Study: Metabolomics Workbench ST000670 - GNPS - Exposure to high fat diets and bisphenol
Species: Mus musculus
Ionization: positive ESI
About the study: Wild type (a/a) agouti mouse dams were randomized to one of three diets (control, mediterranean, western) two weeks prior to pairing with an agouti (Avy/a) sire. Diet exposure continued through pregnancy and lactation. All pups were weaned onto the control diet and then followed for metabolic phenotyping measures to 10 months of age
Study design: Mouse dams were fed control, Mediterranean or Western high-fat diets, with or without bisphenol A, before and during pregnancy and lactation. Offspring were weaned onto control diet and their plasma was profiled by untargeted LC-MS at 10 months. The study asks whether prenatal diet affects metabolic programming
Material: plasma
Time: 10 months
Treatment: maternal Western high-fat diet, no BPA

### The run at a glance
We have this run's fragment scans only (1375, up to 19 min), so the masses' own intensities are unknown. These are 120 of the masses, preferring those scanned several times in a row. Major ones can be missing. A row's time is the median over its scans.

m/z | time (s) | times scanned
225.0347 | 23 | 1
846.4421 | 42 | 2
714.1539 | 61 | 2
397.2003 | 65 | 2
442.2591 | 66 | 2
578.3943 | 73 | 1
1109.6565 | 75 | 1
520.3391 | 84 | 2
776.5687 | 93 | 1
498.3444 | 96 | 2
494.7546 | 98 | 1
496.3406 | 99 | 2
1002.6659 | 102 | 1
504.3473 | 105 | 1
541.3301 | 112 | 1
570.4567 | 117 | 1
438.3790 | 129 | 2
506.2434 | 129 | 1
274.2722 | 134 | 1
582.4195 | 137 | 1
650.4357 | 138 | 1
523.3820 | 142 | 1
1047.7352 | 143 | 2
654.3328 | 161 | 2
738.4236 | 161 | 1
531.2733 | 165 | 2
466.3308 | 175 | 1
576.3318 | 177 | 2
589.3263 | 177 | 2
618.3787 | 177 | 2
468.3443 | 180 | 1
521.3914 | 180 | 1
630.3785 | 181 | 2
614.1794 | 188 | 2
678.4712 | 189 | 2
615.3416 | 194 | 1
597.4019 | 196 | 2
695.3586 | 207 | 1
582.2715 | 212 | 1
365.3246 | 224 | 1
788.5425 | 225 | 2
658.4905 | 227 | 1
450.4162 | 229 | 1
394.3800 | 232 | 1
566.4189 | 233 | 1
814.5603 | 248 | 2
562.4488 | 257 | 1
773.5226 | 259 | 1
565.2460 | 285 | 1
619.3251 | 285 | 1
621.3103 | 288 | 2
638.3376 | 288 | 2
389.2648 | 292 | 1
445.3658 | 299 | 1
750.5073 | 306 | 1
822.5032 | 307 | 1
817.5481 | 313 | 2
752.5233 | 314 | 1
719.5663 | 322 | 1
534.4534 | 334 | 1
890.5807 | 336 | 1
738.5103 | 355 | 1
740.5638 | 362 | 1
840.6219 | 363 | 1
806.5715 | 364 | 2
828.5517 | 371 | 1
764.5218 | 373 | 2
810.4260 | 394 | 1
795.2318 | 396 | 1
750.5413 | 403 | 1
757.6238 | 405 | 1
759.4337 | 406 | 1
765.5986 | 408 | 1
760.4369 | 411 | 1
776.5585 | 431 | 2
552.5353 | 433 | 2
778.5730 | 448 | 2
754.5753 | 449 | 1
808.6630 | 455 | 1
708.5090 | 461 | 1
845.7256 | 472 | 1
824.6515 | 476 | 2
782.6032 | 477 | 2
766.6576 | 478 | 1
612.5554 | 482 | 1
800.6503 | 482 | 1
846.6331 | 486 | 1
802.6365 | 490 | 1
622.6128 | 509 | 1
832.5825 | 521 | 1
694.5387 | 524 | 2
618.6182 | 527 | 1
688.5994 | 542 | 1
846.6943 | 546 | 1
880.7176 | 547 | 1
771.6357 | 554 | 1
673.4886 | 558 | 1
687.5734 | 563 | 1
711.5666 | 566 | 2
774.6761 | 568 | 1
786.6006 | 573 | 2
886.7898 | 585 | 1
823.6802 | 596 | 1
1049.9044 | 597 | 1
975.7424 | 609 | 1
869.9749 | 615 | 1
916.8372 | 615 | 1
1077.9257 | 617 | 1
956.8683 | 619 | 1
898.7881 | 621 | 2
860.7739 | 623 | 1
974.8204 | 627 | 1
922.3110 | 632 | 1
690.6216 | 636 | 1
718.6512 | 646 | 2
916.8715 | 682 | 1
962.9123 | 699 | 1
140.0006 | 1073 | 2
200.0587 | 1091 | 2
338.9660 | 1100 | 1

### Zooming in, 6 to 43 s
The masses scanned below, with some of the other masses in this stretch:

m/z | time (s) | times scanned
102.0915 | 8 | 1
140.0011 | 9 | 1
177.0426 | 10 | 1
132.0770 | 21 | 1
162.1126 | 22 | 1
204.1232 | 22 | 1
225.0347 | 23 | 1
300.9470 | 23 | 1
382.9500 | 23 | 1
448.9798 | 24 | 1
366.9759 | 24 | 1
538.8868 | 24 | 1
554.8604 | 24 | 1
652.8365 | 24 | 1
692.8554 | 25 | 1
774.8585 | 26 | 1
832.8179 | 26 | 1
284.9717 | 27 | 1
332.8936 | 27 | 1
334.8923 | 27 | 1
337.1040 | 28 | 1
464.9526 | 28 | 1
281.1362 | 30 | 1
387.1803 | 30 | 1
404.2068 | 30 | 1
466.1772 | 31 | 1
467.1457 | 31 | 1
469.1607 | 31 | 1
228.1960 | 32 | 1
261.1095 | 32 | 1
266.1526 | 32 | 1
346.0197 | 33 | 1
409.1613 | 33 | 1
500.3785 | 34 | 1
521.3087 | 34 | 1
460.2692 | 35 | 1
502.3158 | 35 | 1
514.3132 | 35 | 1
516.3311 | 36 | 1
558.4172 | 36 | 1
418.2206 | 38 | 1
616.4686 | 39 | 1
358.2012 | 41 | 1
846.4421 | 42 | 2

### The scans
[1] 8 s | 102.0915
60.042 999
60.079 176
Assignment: Tentative composition C5H12NO+. A better scan would help confirm this.

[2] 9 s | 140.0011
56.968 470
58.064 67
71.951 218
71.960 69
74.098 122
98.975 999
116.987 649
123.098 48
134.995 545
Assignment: Likely inorganic or metal-containing ion.

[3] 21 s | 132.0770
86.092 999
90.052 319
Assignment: Tentative composition C4H10N3O2+. A better scan would help confirm this.

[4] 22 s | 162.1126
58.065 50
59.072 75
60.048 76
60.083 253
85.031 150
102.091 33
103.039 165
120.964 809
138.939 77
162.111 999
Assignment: Ion formula C7H16NO3+; adduct and structure open.

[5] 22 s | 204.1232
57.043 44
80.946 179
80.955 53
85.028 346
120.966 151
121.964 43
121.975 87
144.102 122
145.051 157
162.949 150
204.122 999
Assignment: Ion formula C9H18NO4+; adduct and structure open.

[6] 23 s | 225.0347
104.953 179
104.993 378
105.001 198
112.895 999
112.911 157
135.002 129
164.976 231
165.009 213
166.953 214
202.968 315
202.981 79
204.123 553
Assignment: Likely inorganic or metal-containing ion. A better scan would help confirm this.

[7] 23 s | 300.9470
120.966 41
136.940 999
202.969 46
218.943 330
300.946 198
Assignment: Likely inorganic or metal-containing ion.

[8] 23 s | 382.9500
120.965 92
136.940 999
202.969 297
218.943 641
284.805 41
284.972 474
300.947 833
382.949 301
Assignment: Likely inorganic or metal-containing ion.

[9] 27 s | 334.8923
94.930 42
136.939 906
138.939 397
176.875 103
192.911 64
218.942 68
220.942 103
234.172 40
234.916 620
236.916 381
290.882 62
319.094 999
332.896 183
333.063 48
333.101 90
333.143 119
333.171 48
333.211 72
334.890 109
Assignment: Likely inorganic or metal-containing ion.

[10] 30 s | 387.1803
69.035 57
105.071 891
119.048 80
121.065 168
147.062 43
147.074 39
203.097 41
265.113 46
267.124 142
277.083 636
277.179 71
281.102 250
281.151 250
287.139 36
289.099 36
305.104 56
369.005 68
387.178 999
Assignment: Tentatively Cc1ccc(C2OC3COC(c4ccc(C)cc4)OC3C(C(O)CO)O2)cc1 (C22H26O6, [M+H]+).
Candidates for C22H26O6 [M+H]+, with the chance of each:
- Cc1ccc(C2OC3COC(c4ccc(C)cc4)OC3C(C(O)CO)O2)cc1 (0.50)
- something else (0.50)

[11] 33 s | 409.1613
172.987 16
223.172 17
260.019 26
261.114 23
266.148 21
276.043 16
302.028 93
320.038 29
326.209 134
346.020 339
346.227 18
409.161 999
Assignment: Comes out with scan 10, and the two masses fit one molecule, C22H26O6, as [M+H]+ there and [M+Na]+ here. So this ion is probably C22H26NaO6+.

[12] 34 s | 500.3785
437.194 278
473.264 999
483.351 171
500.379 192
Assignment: Tentative composition C24H54NO9+. A better scan would help confirm this. Much of the strong signal is not assigned to this ion.

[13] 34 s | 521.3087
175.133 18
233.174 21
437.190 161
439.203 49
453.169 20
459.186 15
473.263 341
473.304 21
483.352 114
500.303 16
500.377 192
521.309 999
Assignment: Tentative composition C24H50KO9+. Another ion of the same compound would help confirm this.

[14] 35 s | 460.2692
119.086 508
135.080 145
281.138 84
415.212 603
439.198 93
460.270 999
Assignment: Tentative composition C26H38NO6+.

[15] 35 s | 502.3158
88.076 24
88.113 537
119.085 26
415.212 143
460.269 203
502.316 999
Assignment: Candidate ion formulas, none certain: C29H44NO6+, score 0.42; C22H49NO9P+, score 0.15. Losses from the precursor: C3H6 to 460.269. Fragments with one fitting formula: 88.113 C5H14N+.

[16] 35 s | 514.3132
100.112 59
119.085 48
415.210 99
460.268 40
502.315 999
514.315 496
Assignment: Candidate ion formulas, none certain: C23H49NO9P+, score 0.25. Fragments with one fitting formula: 100.112 C6H14N+.

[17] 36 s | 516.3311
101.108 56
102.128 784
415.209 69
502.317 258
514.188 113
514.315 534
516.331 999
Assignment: Fragments with one fitting formula: 102.128 C6H16N+, 101.108 C5H13N2+.

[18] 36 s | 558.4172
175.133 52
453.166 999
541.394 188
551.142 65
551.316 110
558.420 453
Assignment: Tentative composition C27H60NO10+. A better scan would help confirm this. Much of the strong signal is not assigned to this ion.

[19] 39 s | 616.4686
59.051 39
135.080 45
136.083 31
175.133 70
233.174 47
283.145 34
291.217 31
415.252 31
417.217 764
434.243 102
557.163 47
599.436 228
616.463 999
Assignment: Tentative composition C30H66NO11+. A better scan would help confirm this.

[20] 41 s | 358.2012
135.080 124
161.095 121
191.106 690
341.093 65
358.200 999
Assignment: [M+NH4]+ of Bisphenol A diglycidyl ether (C21H24O4); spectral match. CC(C)(c1ccc(OCC2CO2)cc1)c1ccc(OCC2CO2)cc1 A positional isomer or stereoisomer could give the same spectrum. (Benzenoids > Benzene and substituted derivatives)

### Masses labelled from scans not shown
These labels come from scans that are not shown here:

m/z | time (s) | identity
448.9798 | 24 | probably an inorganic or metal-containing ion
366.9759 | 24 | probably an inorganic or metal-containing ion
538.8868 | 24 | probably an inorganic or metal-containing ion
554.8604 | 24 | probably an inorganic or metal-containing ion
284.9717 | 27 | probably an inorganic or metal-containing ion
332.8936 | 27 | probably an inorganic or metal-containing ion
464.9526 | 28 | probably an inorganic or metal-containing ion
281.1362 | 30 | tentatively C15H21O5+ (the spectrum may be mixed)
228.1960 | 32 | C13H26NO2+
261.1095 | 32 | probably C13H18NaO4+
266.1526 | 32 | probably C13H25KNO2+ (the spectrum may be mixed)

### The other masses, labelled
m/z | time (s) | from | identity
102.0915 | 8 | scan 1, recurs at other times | tentatively C5H12NO+ (perhaps background, or a peak's tail)
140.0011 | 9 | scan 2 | probably an inorganic or metal-containing ion
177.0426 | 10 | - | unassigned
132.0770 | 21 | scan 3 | tentatively C4H10N3O2+
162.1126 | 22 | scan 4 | probably C7H16NO3+
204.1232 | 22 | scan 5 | probably C9H18NO4+
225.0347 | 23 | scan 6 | probably an inorganic or metal-containing ion
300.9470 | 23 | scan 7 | probably an inorganic or metal-containing ion
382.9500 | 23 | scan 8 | probably an inorganic or metal-containing ion
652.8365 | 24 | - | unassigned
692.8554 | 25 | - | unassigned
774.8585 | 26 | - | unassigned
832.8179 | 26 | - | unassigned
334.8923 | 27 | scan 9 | probably an inorganic or metal-containing ion
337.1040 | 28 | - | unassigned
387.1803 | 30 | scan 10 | tentatively Cc1ccc(C2OC3COC(c4ccc(C)cc4)OC3C(C(O)CO)O2)cc1, C22H26O6 [M+H]+
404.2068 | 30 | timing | probably [M+NH4]+ of the molecule that gives 387.1803 (C22H26O6)
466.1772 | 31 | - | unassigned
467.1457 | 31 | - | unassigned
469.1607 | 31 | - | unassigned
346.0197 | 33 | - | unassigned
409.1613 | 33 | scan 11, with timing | probably [M+Na]+ of the molecule that gives 387.1803 (C22H26O6)
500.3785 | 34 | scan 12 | tentatively C24H54NO9+ (the spectrum may be mixed)
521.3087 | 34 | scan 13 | tentatively C24H50KO9+
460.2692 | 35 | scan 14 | tentatively C26H38NO6+
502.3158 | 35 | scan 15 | unassigned
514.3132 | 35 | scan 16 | unassigned
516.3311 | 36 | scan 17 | unassigned
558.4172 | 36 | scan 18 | tentatively C27H60NO10+ (the spectrum may be mixed)
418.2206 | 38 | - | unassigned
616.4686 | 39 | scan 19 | tentatively C30H66NO11+
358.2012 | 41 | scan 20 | putatively Bisphenol A diglycidyl ether, C21H24O4 [M+NH4]+, usually a lab contaminant
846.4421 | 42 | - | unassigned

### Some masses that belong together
- At 30 s, 3 masses probably come from one molecule, tentatively Cc1ccc(C2OC3COC(c4ccc(C)cc4)OC3C(C(O)CO)O2)cc1 (C22H26O6): 387.1803 [M+H]+, 409.1613 [M+Na]+ and 404.2068 [M+NH4]+.